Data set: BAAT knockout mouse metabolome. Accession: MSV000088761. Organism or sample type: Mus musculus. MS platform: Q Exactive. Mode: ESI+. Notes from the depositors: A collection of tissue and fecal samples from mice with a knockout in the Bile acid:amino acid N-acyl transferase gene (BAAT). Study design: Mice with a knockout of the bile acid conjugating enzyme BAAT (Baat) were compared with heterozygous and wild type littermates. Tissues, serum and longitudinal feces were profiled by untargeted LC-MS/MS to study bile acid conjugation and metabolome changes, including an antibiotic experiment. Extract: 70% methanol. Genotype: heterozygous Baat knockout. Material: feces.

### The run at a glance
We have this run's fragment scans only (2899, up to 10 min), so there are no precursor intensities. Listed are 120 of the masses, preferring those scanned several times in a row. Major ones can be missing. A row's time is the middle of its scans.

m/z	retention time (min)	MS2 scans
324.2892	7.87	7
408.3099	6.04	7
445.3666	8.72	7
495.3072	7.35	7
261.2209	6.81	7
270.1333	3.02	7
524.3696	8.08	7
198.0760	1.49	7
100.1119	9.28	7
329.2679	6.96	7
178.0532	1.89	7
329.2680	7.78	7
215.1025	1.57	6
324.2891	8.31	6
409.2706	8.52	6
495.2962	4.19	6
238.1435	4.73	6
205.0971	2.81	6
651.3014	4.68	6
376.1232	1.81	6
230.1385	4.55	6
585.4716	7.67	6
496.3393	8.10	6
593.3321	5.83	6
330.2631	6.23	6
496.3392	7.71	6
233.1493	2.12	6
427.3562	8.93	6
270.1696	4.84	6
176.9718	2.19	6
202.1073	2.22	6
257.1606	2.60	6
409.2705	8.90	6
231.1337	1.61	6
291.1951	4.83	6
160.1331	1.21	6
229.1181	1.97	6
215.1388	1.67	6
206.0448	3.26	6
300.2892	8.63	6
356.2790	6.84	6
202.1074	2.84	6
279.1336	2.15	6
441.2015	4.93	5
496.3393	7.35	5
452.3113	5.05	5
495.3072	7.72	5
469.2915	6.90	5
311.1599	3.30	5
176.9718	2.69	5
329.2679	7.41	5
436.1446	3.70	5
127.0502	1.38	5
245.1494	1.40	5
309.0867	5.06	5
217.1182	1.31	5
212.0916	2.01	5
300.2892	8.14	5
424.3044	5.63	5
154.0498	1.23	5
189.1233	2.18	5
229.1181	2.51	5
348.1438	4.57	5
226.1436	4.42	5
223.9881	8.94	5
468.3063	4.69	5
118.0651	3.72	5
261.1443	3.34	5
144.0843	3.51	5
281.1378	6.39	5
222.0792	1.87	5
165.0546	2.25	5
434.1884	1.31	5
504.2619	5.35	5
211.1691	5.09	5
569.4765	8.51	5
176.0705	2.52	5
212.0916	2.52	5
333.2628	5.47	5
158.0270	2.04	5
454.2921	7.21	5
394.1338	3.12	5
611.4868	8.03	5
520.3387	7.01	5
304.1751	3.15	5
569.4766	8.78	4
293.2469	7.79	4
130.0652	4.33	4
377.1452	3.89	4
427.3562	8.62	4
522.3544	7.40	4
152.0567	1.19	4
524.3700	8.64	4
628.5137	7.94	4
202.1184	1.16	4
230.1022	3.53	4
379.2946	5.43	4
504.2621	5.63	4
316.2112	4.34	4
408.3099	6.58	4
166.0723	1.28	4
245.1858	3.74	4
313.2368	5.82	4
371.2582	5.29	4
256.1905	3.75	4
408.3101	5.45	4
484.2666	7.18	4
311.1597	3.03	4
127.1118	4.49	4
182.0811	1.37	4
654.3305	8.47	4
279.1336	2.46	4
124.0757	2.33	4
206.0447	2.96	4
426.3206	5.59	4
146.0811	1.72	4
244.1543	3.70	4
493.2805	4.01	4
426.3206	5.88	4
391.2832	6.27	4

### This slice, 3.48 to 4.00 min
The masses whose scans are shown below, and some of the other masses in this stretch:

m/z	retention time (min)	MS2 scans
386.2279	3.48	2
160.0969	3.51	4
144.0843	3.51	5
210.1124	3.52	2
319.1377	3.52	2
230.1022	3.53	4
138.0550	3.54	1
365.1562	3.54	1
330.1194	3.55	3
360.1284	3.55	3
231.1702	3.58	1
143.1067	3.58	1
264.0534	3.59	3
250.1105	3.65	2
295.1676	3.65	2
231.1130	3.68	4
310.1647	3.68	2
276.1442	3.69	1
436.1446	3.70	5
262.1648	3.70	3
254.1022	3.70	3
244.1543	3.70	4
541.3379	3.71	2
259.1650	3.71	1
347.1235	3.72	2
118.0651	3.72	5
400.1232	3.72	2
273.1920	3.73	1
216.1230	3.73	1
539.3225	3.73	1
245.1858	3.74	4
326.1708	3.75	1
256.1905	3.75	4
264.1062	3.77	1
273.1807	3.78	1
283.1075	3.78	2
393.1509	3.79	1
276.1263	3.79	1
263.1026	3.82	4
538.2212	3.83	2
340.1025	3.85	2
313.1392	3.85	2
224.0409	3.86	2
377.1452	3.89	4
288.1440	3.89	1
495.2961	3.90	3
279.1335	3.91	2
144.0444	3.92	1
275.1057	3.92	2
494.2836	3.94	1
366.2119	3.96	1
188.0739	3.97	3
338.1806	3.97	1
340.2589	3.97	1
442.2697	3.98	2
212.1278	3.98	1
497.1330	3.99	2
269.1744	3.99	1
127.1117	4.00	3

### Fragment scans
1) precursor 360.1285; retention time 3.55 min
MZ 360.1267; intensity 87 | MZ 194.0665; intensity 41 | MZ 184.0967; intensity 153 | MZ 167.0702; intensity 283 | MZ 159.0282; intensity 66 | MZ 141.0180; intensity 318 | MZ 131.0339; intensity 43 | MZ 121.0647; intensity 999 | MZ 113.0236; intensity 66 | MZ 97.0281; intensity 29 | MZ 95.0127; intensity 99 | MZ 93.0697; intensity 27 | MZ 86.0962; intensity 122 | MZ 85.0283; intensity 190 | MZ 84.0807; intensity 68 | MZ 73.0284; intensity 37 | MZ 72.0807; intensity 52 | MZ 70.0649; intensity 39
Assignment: The ion is C15H22NO9+. (p = 1.00). Class: Organooxygen compounds.
Assigned peaks:
  m/z 85.0283 C4H5O2+
  m/z 95.0127 C5H3O2+
  m/z 113.0236 C5H5O3+
  m/z 121.0647 C8H9O+
  m/z 131.0339 C5H7O4+
  m/z 141.0180 C6H5O4+
  m/z 159.0282 C6H7O5+
  m/z 167.0702 C9H11O3+
  m/z 184.0967 C9H14NO3+
  m/z 194.0665 C6H12NO6+
  m/z 360.1267 C15H22NO9+ (precursor)

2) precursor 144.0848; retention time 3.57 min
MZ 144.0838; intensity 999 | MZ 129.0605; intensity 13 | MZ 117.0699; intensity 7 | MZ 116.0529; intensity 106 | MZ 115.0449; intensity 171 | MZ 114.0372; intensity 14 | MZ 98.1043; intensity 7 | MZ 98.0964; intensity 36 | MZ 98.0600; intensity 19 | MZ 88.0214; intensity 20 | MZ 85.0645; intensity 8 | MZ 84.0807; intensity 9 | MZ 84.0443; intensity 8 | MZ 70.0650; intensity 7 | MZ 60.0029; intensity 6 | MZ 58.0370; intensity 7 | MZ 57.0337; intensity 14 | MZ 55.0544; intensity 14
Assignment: The ion is C7H14NS+. (p = 0.96).
Candidates, with the chance of each:
  0.26 2-sec-Butyl-4,5-dihydrothiazole, CCC(C)C1=NCCS1 as [M+H]+
  0.07 3,3-diethyl-2H-1,3-thiazol-3-ium, CC[N+]1(CC)C=CSC1 as [M]+
  0.07 3-ethyl-4,5-dimethyl-2H-1,3-thiazole, CCN1CSC(C)=C1C as [M+H]+
  0.05 CCC1=[N+](CC)CCS1 as [M]+ (in silico)
  0.55 none of these
Assigned peaks:
  m/z 55.0544 C4H7+
  m/z 70.0650 C4H8N+
  m/z 84.0807 C5H10N+
  m/z 88.0214 C3H6NS+
  m/z 98.0964 C6H12N+
  m/z 114.0372 C5H8NS+
  m/z 116.0529 C5H10NS+
  m/z 144.0838 C7H14NS+ (precursor)

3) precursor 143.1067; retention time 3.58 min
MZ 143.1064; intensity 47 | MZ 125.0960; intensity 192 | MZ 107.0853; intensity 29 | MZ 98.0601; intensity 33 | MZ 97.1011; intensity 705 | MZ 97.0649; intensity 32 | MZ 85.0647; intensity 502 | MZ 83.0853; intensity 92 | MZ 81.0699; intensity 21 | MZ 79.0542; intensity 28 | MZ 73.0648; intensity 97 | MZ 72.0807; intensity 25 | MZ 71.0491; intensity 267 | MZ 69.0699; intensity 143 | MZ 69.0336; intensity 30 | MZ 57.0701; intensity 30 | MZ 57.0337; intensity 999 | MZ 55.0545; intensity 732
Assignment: The ion is C8H15O2+. (p = 0.99).
Assigned peaks:
  m/z 55.0545 C4H7+
  m/z 57.0337 C3H5O+
  m/z 69.0699 C5H9+
  m/z 71.0491 C4H7O+
  m/z 73.0648 C4H9O+
  m/z 83.0853 C6H11+
  m/z 85.0647 C5H9O+
  m/z 97.1011 C7H13+
  m/z 125.0960 C8H13O+
  m/z 143.1064 C8H15O2+ (precursor)

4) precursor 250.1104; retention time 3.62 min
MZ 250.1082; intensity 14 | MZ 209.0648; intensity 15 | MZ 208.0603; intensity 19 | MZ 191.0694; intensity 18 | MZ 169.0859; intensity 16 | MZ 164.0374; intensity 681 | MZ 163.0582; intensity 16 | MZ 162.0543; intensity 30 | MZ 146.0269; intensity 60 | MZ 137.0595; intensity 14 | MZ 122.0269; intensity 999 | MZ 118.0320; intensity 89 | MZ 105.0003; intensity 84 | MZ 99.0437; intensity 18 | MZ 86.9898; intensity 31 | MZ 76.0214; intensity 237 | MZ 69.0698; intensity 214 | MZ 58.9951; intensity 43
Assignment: C10H20NO4S+; most likely C10H19NO4S as [M+H]+. No structure assigned. (p = 0.95). Class: Carboxylic acids and derivatives.
Candidates for C10H19NO4S [M+H]+, with the chance of each:
  0.17 N-acetylfelinine*, CC(=O)NC(CSC(C)(C)CCO)C(=O)O
  0.04 CC(=O)NC(CSCCC(C)(C)O)C(=O)O
  0.79 none of these
Assigned peaks:
  m/z 58.9951 C2H3S+
  m/z 69.0698 C5H9+
  m/z 76.0214 C2H6NS+
  m/z 105.0003 C3H5O2S+
  m/z 118.0320 C4H8NOS+
  m/z 122.0269 C3H8NO2S+
  m/z 146.0269 C5H8NO2S+
  m/z 164.0374 C5H10NO3S+
  m/z 250.1082 C10H20NO4S+ (precursor)

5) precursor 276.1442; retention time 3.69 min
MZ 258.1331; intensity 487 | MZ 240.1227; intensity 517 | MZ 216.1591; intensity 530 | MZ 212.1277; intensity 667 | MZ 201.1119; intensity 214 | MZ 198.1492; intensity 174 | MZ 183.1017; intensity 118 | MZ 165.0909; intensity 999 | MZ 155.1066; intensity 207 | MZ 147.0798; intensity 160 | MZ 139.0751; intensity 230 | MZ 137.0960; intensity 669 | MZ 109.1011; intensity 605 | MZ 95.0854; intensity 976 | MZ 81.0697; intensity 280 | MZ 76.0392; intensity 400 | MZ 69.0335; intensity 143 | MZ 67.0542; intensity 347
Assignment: C12H22NO6+; most likely C12H21NO6 as [M+H]+. No structure assigned. (p = 0.96).
Assigned peaks:
  m/z 67.0542 C5H7+
  m/z 69.0335 C4H5O+
  m/z 76.0392 C2H6NO2+
  m/z 81.0697 C6H9+
  m/z 95.0854 C7H11+
  m/z 109.1011 C8H13+
  m/z 137.0960 C9H13O+
  m/z 139.0751 C8H11O2+
  m/z 147.0798 C10H11O+
  m/z 155.1066 C9H15O2+
  m/z 165.0909 C10H13O2+
  m/z 183.1017 C10H15O3+
  m/z 198.1492 C11H20NO2+
  m/z 201.1119 C10H17O4+
  m/z 212.1277 C11H18NO3+
  m/z 240.1227 C12H18NO4+
  m/z 258.1331 C12H20NO5+

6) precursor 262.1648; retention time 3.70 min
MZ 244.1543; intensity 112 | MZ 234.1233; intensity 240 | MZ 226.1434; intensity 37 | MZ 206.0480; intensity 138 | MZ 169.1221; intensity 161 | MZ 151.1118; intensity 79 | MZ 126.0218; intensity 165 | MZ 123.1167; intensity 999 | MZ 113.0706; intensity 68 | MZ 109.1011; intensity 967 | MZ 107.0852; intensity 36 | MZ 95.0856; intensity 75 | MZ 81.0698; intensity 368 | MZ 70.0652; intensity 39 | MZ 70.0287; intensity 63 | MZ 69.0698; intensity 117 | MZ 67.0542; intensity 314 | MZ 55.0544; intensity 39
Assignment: C12H24NO5+; most likely C12H23NO5 as [M+H]+. No structure assigned. (p = 0.83).
Assigned peaks:
  m/z 67.0542 C5H7+
  m/z 69.0698 C5H9+
  m/z 70.0287 C3H4NO+
  m/z 81.0698 C6H9+
  m/z 95.0856 C7H11+
  m/z 109.1011 C8H13+
  m/z 123.1167 C9H15+
  m/z 151.1118 C10H15O+
  m/z 169.1221 C10H17O2+
  m/z 244.1543 C12H22NO4+

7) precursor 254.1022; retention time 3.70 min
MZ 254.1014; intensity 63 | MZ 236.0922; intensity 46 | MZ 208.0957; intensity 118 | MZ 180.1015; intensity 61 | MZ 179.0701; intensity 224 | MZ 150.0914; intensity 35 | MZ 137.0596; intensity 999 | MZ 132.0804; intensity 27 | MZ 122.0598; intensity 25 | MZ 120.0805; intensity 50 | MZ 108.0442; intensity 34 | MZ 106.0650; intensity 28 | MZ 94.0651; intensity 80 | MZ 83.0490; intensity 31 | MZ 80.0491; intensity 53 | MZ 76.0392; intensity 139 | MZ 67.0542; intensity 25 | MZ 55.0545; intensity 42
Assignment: C12H16NO5+; most likely C12H15NO5 as [M+H]+. No structure assigned. (p = 0.98).
Candidates for C12H15NO5 [M+H]+, with the chance of each:
  0.17 2-[3-(4-hydroxy-3-methoxyphenyl)propanoylamino]acetic acid, COc1cc(CCC(=O)NCC(=O)O)ccc1O (in silico)
  0.05 Dihydroferuloylglycine, COc1cc(CCC(=O)OC(=O)CN)ccc1O
  0.78 none of these
Assigned peaks:
  m/z 55.0545 C4H7+
  m/z 76.0392 C2H6NO2+
  m/z 80.0491 C5H6N+
  m/z 94.0651 C6H8N+
  m/z 120.0805 C8H10N+
  m/z 137.0596 C8H9O2+
  m/z 179.0701 C10H11O3+
  m/z 180.1015 C10H14NO2+
  m/z 208.0957 C11H14NO3+
  m/z 236.0922 C12H14NO4+
  m/z 254.1014 C12H16NO5+ (precursor)

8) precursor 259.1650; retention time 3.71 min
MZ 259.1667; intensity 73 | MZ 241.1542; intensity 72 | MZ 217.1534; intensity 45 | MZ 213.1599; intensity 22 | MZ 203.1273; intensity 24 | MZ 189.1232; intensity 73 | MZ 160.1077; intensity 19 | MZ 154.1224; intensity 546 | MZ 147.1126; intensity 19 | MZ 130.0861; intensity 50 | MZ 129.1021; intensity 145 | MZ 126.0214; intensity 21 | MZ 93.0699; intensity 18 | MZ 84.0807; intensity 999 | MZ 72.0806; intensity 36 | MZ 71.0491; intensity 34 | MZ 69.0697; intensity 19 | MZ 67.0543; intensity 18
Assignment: C12H23N2O4+; most likely C12H22N2O4 as [M+H]+. No structure assigned. (p = 0.97).
Candidates for C12H22N2O4 [M+H]+, with the chance of each:
  0.20 CCCC(=O)NCCCCC(NC(C)=O)C(=O)O (in silico)
  0.04 CCCC(=O)NC(CCCCNC(C)=O)C(=O)O (in silico)
  0.76 none of these
Assigned peaks:
  m/z 84.0807 C5H10N+
  m/z 129.1021 C6H13N2O+
  m/z 130.0861 C6H12NO2+
  m/z 154.1224 C9H16NO+
  m/z 189.1232 C8H17N2O3+
  m/z 217.1534 C10H21N2O3+
  m/z 241.1542 C12H21N2O3+
  m/z 259.1667 C12H23N2O4+ (precursor)

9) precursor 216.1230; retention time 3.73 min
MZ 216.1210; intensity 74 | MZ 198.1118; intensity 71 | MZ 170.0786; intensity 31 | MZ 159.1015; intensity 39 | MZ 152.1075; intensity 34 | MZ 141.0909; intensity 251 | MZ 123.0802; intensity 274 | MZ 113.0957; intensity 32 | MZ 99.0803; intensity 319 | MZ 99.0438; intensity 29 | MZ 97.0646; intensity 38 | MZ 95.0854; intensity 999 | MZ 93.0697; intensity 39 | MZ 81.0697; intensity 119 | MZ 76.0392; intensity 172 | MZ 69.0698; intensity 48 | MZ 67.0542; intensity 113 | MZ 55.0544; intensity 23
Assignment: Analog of *N=CC(=O)O with * = one 8:1 acyl chain; mass difference +18.0106, +H2O. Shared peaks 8, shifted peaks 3. Ion formula C10H18NO4+. Likely change: water added: a hydrated form, or a less dehydrated ion of the same compound. Treat the relationship as a lead only.
Assigned peaks:
  m/z 55.0544 C4H7+
  m/z 67.0542 C5H7+
  m/z 76.0392 C2H6NO2+
  m/z 81.0697 C6H9+
  m/z 93.0697 C7H9+
  m/z 95.0854 C7H11+
  m/z 97.0646 C6H9O+
  m/z 99.0438 C5H7O2+
  m/z 99.0803 C6H11O+
  m/z 113.0957 C7H13O+
  m/z 123.0802 C8H11O+
  m/z 141.0909 C8H13O2+
  m/z 152.1075 C9H14NO+
  m/z 198.1118 C10H16NO3+
  m/z 216.1210 C10H18NO4+ (precursor)

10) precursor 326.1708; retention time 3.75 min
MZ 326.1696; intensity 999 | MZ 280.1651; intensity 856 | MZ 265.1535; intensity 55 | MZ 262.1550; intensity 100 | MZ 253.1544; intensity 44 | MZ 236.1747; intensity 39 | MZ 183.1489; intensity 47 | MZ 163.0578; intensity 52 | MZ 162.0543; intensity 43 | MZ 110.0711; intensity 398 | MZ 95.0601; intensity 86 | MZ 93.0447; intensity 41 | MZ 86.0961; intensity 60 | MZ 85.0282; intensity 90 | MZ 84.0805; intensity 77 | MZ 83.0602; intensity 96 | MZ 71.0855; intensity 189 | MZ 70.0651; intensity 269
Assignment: The ion is C15H24N3O5+. A better scan would help confirm this. (p = 0.94).
Assigned peaks:
  m/z 70.0651 C4H8N+
  m/z 71.0855 C5H11+
  m/z 83.0602 C4H7N2+
  m/z 84.0805 C5H10N+
  m/z 85.0282 C4H5O2+
  m/z 86.0961 C5H12N+
  m/z 93.0447 C5H5N2+
  m/z 95.0601 C5H7N2+
  m/z 110.0711 C5H8N3+
  m/z 162.0543 C9H8NO2+
  m/z 183.1489 C10H19N2O+
  m/z 236.1747 C13H22N3O+
  m/z 253.1544 C13H21N2O3+
  m/z 262.1550 C14H20N3O2+
  m/z 265.1535 C14H21N2O3+
  m/z 280.1651 C14H22N3O3+
  m/z 326.1696 C15H24N3O5+ (precursor)

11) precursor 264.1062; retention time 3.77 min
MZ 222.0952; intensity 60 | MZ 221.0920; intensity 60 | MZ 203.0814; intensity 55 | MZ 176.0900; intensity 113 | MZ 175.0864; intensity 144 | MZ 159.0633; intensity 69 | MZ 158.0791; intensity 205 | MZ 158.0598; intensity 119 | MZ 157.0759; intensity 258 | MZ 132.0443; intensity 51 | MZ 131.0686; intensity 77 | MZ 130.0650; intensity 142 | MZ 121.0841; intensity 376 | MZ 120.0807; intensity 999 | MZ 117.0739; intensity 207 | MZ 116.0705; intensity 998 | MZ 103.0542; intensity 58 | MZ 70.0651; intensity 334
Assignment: C13H15N2O4+; most likely C13H14N2O4 as [M+H]+. No structure assigned. The selected precursor is its M+1 isotope peak. (p = 0.81)

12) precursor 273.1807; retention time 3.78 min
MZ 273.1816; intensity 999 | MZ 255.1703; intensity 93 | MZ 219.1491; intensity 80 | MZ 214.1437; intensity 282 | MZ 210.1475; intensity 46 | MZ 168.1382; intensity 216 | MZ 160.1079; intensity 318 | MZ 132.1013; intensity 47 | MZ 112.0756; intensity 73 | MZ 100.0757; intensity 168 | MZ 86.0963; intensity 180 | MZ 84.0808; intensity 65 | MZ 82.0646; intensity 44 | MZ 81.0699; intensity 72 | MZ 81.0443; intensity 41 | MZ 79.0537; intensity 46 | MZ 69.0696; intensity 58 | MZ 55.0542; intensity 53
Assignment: Tentative composition C13H25N2O4+. (p = 0.53).
Assigned peaks:
  m/z 55.0542 C4H7+
  m/z 69.0696 C5H9+
  m/z 79.0537 C6H7+
  m/z 81.0443 C4H5N2+
  m/z 81.0699 C6H9+
  m/z 82.0646 C5H8N+
  m/z 84.0808 C5H10N+
  m/z 86.0963 C5H12N+
  m/z 100.0757 C5H10NO+
  m/z 112.0756 C6H10NO+
  m/z 132.1013 C6H14NO2+
  m/z 168.1382 C10H18NO+
  m/z 214.1437 C11H20NO3+
  m/z 219.1491 C13H19N2O+
  m/z 255.1703 C13H23N2O3+
  m/z 273.1816 C13H25N2O4+ (precursor)

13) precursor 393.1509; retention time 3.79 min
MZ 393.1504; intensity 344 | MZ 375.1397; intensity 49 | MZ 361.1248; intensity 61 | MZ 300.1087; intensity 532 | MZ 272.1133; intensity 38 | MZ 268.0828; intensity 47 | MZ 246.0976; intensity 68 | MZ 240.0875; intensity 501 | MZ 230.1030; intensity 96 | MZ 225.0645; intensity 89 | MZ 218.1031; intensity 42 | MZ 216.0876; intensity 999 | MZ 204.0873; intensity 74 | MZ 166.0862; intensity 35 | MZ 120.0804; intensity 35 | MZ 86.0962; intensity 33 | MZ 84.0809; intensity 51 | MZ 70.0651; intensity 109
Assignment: [M+H]+ of C16H20N6O6; best candidate, uncertain: COC(=O)NC(C(=O)OC)C(O)Cc1c(C)nc2n(C)c3nc[nH]c3c(=O)n12. (p = 0.65).
Candidates for C16H20N6O6 [M+H]+, with the chance of each:
  0.65 COC(=O)NC(C(=O)OC)C(O)Cc1c(C)nc2n(C)c3nc[nH]c3c(=O)n12
  0.03 COC(=O)NC(CC(O)c1c(C)nc2n(C)c3nc[nH]c3c(=O)n12)C(=O)OC (in silico)
  0.32 none of these
Assigned peaks:
  m/z 70.0651 C4H8N+
  m/z 84.0809 C5H10N+
  m/z 216.0876 C10H10N5O+
  m/z 218.1031 C10H12N5O+
  m/z 240.0875 C12H10N5O+
  m/z 268.0828 C13H10N5O2+
  m/z 300.1087 C14H14N5O3+
  m/z 361.1248 C15H17N6O5+
  m/z 375.1397 C16H19N6O5+
  m/z 393.1504 C16H21N6O6+ (precursor)

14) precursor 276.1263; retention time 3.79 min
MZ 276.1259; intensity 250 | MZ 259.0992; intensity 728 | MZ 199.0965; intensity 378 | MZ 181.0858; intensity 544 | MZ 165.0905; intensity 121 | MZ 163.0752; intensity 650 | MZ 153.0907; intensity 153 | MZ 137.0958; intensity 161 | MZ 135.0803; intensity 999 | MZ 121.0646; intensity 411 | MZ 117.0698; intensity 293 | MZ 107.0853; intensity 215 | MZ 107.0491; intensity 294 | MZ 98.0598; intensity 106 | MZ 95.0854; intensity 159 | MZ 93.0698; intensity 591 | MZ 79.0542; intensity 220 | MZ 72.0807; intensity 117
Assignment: The ion is C12H22NO4S+. (p = 0.93).
Assigned peaks:
  m/z 79.0542 C6H7+
  m/z 93.0698 C7H9+
  m/z 95.0854 C7H11+
  m/z 107.0491 C7H7O+
  m/z 107.0853 C8H11+
  m/z 117.0698 C9H9+
  m/z 121.0646 C8H9O+
  m/z 135.0803 C9H11O+
  m/z 137.0958 C9H13O+
  m/z 153.0907 C9H13O2+
  m/z 163.0752 C10H11O2+
  m/z 165.0905 C10H13O2+
  m/z 181.0858 C10H13O3+
  m/z 199.0965 C10H15O4+
  m/z 259.0992 C12H19O4S+
  m/z 276.1259 C12H22NO4S+ (precursor)

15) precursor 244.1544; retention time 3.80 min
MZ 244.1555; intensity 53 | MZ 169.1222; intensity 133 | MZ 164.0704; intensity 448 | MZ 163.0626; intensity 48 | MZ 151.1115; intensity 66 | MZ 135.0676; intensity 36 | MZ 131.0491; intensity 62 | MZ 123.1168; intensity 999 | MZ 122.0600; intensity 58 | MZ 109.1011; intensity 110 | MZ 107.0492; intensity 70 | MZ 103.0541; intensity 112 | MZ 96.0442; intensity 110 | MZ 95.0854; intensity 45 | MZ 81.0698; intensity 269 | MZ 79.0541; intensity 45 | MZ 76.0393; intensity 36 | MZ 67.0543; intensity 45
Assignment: Appears at about the same time as scan 6, and together they fit one molecule, C12H23NO5, as [M+H]+ there and [M+H-H2O]+ here. The ion is then C12H22NO4+.
Assigned peaks:
  m/z 67.0543 C5H7+
  m/z 79.0541 C6H7+
  m/z 81.0698 C6H9+
  m/z 95.0854 C7H11+
  m/z 96.0442 C5H6NO+
  m/z 103.0541 C8H7+
  m/z 107.0492 C7H7O+
  m/z 109.1011 C8H13+
  m/z 122.0600 C7H8NO+
  m/z 123.1168 C9H15+
  m/z 131.0491 C9H7O+
  m/z 151.1115 C10H15O+
  m/z 164.0704 C9H10NO2+
  m/z 169.1222 C10H17O2+
  m/z 244.1555 C12H22NO4+ (precursor)

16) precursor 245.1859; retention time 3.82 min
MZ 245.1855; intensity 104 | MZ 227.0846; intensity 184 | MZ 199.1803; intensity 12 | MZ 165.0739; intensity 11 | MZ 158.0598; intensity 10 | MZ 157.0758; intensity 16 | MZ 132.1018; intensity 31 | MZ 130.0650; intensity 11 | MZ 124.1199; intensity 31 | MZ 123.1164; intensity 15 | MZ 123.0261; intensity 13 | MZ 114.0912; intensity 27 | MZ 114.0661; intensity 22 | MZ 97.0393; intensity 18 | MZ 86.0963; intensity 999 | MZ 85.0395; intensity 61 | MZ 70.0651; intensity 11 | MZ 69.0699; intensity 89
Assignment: C12H25N2O3+; most likely C12H24N2O3 as [M+H]+. No structure assigned. (p = 0.96). Class: Carboxylic acids and derivatives.
Candidates for C12H24N2O3 [M+H]+, with the chance of each:
  0.06 Isoleucylisoleucine, CCC(C)C(N)C(=O)NC(C(=O)O)C(C)CC
  0.05 Leucylleucine, CC(C)CC(N)C(=O)NC(CC(C)C)C(=O)O
  0.05 H-Leu-Ile-OH, CCC(C)C(NC(=O)C(N)CC(C)C)C(=O)O
  0.04 H-Ile-Leu-OH, CCC(C)C(N)C(=O)NC(CC(C)C)C(=O)O
  0.80 none of these
Assigned peaks:
  m/z 69.0699 C5H9+
  m/z 85.0395 C3H5N2O+
  m/z 86.0963 C5H12N+
  m/z 245.1855 C12H25N2O3+ (precursor)

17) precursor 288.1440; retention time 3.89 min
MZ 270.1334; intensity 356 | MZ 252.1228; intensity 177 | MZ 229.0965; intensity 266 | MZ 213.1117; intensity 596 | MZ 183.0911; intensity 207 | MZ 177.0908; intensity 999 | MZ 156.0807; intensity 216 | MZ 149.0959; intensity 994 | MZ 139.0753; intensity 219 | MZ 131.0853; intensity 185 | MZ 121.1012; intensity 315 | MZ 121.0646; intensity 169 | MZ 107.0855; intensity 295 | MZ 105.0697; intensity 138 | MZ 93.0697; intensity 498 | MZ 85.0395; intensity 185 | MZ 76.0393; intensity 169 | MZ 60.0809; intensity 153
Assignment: C13H22NO6+; most likely C13H21NO6 as [M+H]+. No structure assigned. (p = 0.91). Class: Carboxylic acids and derivatives.
Assigned peaks:
  m/z 60.0809 C3H10N+
  m/z 76.0393 C2H6NO2+
  m/z 93.0697 C7H9+
  m/z 105.0697 C8H9+
  m/z 107.0855 C8H11+
  m/z 121.0646 C8H9O+
  m/z 121.1012 C9H13+
  m/z 131.0853 C10H11+
  m/z 139.0753 C8H11O2+
  m/z 149.0959 C10H13O+
  m/z 156.0807 C11H10N+
  m/z 177.0908 C11H13O2+
  m/z 213.1117 C11H17O4+
  m/z 252.1228 C13H18NO4+
  m/z 270.1334 C13H20NO5+

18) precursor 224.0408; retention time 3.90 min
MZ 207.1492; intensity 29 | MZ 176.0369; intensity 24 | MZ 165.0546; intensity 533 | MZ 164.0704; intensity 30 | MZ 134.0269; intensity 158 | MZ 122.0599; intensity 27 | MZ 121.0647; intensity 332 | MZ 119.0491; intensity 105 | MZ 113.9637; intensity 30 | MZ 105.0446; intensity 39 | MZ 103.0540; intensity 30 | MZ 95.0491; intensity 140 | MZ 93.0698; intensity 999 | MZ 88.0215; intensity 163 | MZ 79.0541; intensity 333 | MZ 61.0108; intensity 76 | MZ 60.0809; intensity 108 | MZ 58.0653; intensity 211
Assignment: C7H14NO3S2+; most likely C7H13NO3S2 as [M+H]+. No structure assigned. (p = 0.88). Class: Carboxylic acids and derivatives. A better scan would help confirm this.
Candidates for C7H13NO3S2 [M+H]+, with the chance of each:
  0.33 2-acetamido-3-(methylsulfanylmethylsulfanyl)propanoic acid, CSCSCC(NC(C)=O)C(=O)O
  0.04 2-acetamido-4-(methyldisulfanyl)butanoic acid, CSSCCC(NC(C)=O)C(=O)O
  0.63 none of these
Assigned peaks:
  m/z 58.0653 C3H8N+
  m/z 60.0809 C3H10N+
  m/z 61.0108 C2H5S+
  m/z 79.0541 C6H7+
  m/z 88.0215 C3H6NS+
  m/z 93.0698 C7H9+
  m/z 95.0491 C6H7O+
  m/z 134.0269 C4H8NO2S+

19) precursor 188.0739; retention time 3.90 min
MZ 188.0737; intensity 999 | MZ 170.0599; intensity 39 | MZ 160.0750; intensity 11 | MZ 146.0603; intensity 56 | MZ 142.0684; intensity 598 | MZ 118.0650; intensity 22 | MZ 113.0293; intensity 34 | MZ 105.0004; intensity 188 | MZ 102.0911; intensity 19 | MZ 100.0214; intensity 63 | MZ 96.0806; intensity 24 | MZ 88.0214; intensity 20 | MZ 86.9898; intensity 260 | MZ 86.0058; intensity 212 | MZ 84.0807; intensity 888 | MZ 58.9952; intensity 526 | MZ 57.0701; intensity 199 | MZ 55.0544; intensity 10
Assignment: C8H14NO2S+; most likely C8H13NO2S as [M+H]+. No structure assigned. (p = 0.91).
Candidates for C8H13NO2S [M+H]+, with the chance of each:
  0.34 2-butan-2-yl-4,5-dihydro-1,3-thiazole-4-carboxylic acid, CCC(C)C1=NC(C(=O)O)CS1
  0.11 CCCCC1=NC(C(=O)O)CS1 (in silico)
  0.55 none of these
Assigned peaks:
  m/z 57.0701 C4H9+
  m/z 58.9952 C2H3S+
  m/z 84.0807 C5H10N+
  m/z 86.0058 C3H4NS+
  m/z 86.9898 C3H3OS+
  m/z 100.0214 C4H6NS+
  m/z 105.0004 C3H5O2S+
  m/z 142.0684 C7H12NS+
  m/z 188.0737 C8H14NO2S+ (precursor)

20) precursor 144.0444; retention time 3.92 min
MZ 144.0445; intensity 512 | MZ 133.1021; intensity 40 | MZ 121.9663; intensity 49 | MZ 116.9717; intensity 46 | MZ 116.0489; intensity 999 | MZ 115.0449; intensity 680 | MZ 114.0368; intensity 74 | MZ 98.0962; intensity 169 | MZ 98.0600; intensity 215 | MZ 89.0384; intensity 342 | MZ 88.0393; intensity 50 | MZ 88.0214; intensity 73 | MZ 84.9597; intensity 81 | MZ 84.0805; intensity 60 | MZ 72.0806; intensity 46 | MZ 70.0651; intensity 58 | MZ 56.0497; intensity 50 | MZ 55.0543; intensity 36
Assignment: The ion is C9H6NO+. (p = 1.00).
Assigned peaks:
  m/z 89.0384 C7H5+
  m/z 116.0489 C8H6N+
  m/z 144.0445 C9H6NO+ (precursor)

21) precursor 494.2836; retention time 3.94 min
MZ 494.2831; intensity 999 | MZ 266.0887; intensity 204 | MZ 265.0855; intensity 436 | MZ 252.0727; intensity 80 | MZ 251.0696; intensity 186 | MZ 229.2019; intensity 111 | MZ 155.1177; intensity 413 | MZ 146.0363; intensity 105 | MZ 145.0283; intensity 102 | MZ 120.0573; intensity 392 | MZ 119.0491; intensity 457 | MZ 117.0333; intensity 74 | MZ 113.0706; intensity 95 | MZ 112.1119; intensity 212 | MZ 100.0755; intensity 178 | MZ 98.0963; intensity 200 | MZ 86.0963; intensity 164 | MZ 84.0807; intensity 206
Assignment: Tentative composition C28H37N4O4+. The selected precursor is its M+1 isotope peak. (p = 0.73)

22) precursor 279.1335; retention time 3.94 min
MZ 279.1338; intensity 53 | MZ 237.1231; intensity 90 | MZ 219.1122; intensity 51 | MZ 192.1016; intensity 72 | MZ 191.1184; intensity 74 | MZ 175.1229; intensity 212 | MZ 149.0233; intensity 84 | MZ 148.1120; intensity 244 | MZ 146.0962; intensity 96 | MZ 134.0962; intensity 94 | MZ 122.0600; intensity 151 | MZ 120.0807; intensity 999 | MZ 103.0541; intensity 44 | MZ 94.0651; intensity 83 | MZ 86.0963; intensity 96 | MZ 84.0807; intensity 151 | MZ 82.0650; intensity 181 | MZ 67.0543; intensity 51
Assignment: Tentative composition C14H19N2O4+. (p = 0.52).
Assigned peaks:
  m/z 67.0543 C5H7+
  m/z 82.0650 C5H8N+
  m/z 84.0807 C5H10N+
  m/z 86.0963 C5H12N+
  m/z 94.0651 C6H8N+
  m/z 103.0541 C8H7+
  m/z 120.0807 C8H10N+
  m/z 122.0600 C7H8NO+
  m/z 134.0962 C9H12N+
  m/z 146.0962 C10H12N+
  m/z 148.1120 C10H14N+
  m/z 149.0233 C8H5O3+
  m/z 175.1229 C11H15N2+
  m/z 191.1184 C11H15N2O+
  m/z 192.1016 C11H14NO2+
  m/z 219.1122 C12H15N2O2+
  m/z 237.1231 C12H17N2O3+
  m/z 279.1338 C14H19N2O4+ (precursor)

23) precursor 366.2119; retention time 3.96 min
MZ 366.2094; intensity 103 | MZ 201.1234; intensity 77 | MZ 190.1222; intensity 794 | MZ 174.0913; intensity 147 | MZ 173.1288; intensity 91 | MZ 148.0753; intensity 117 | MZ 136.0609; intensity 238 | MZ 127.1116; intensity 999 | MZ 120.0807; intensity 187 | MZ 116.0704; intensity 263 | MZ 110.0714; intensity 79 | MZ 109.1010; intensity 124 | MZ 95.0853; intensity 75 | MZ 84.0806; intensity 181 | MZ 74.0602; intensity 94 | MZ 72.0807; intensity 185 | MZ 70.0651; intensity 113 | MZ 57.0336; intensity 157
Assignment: Tentative formulas, best first: C16H32NO8+ 0.56. Assuming C16H32NO8+: assigned ions: 190.1222 C12H16NO+, 174.0913 C11H12NO+, 127.1116 C8H15O+, 109.1010 C8H13+, 95.0853 C7H11+, 57.0336 C3H5O+. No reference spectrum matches.

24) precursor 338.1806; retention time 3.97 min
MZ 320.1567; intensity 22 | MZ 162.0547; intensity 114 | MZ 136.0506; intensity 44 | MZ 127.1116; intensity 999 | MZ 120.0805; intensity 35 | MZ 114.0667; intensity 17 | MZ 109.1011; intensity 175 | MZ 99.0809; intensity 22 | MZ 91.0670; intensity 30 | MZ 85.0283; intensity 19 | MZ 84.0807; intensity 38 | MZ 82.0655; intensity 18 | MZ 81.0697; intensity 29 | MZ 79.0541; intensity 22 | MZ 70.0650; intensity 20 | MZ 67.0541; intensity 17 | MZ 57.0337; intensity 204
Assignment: C14H28NO8+; most likely C14H24O8 as [M+NH4]+. No structure assigned. (p = 0.97).
Candidates for C14H24O8 [M+NH4]+, with the chance of each:
  0.04 CCC(=O)CCC(CC)OC1OC(C(=O)O)C(O)C(O)C1O (in silico)
  0.03 CCC(=O)CCCC(C)OC1OC(C(=O)O)C(O)C(O)C1O (in silico)
  0.03 CCC(=O)C(C)C(CC)OC1OC(C(=O)O)C(O)C(O)C1O (in silico)
  0.90 none of these
Assigned peaks:
  m/z 57.0337 C3H5O+
  m/z 109.1011 C8H13+
  m/z 127.1116 C8H15O+
  m/z 162.0547 C9H8NO2+

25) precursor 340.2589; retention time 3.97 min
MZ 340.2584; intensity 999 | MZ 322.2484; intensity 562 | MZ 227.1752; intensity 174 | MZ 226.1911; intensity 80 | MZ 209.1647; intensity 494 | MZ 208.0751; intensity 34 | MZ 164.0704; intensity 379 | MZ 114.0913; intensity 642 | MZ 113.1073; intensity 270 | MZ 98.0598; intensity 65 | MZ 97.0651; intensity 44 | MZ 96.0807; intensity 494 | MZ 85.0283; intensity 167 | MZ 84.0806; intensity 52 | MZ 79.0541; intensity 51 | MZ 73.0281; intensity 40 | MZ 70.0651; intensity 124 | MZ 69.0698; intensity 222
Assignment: [M+H]+ of C18H33N3O3, probably O=C1CCCCCNC(=O)CCCCCNC(=O)CCCCCN1. (p = 0.73).
Candidates for C18H33N3O3 [M+H]+, with the chance of each:
  0.73 O=C1CCCCCNC(=O)CCCCCNC(=O)CCCCCN1
  0.27 none of these
Assigned peaks:
  m/z 69.0698 C5H9+
  m/z 70.0651 C4H8N+
  m/z 73.0281 C3H5O2+
  m/z 79.0541 C6H7+
  m/z 84.0806 C5H10N+
  m/z 85.0283 C4H5O2+
  m/z 96.0807 C6H10N+
  m/z 97.0651 C6H9O+
  m/z 98.0598 C5H8NO+
  m/z 113.1073 C6H13N2+
  m/z 114.0913 C6H12NO+
  m/z 164.0704 C9H10NO2+
  m/z 209.1647 C12H21N2O+
  m/z 226.1911 C12H24N3O+
  m/z 227.1752 C12H23N2O2+
  m/z 322.2484 C18H32N3O2+
  m/z 340.2584 C18H34N3O3+ (precursor)

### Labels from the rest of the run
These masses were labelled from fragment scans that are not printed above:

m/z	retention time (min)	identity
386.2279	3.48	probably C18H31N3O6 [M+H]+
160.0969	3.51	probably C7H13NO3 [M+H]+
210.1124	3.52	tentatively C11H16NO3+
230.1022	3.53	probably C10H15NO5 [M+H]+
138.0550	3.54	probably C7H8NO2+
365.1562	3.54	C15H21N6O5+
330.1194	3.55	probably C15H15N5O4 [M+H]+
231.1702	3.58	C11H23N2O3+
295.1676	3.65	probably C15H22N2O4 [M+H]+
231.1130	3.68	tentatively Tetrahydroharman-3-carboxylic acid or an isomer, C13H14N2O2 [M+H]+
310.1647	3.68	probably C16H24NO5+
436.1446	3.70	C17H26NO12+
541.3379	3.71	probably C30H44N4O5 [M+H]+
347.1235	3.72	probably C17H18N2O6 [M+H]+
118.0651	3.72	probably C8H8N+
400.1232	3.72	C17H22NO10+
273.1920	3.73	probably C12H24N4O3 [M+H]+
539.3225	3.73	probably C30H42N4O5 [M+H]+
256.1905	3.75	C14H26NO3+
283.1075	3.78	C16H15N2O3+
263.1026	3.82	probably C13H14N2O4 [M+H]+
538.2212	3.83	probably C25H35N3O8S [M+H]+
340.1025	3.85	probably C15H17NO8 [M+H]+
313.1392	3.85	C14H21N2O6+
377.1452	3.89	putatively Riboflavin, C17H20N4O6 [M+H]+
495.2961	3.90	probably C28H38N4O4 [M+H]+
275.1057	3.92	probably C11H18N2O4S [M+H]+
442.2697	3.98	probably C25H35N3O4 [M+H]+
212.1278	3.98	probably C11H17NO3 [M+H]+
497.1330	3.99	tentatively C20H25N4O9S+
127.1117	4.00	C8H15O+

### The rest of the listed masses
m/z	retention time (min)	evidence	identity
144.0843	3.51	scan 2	C7H14NS+
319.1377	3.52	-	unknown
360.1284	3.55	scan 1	C15H22NO9+
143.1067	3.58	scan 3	C8H15O2+
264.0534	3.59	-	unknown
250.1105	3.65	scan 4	probably C10H19NO4S [M+H]+
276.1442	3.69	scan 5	probably C12H21NO6 [M+H]+
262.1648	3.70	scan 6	probably C12H23NO5 [M+H]+
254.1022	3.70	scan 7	probably C12H15NO5 [M+H]+
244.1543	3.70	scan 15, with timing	probably [M+H-H2O]+ of the molecule that gives 262.1648 (C12H23NO5)
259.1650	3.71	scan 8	probably C12H22N2O4 [M+H]+
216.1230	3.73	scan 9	C10H18NO4+
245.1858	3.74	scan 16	probably C12H24N2O3 [M+H]+
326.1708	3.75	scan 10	probably C15H24N3O5+
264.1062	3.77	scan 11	perhaps an isotope peak of C13H15N2O4+
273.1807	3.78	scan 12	tentatively C13H25N2O4+
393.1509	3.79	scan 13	tentatively COC(=O)NC(C(=O)OC)C(O)Cc1c(C)nc2n(C)c3nc[nH]c3c(=O)n12, C16H20N6O6 [M+H]+
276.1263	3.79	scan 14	C12H22NO4S+
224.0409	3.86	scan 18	probably C7H13NO3S2 [M+H]+
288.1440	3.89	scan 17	probably C13H21NO6 [M+H]+
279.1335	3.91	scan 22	tentatively C14H19N2O4+
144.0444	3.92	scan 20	C9H6NO+
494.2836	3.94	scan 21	perhaps an isotope peak of C28H37N4O4+
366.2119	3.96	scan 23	unknown
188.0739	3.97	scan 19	probably C8H13NO2S [M+H]+
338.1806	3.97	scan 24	probably C14H24O8 [M+NH4]+
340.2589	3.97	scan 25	likely O=C1CCCCCNC(=O)CCCCCNC(=O)CCCCCN1, C18H33N3O3 [M+H]+, usually a lab contaminant
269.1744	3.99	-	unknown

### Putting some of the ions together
- At 3.70 min, 2 masses probably come from one molecule, C12H23NO5: 262.1648 [M+H]+ and 244.1543 [M+H-H2O]+.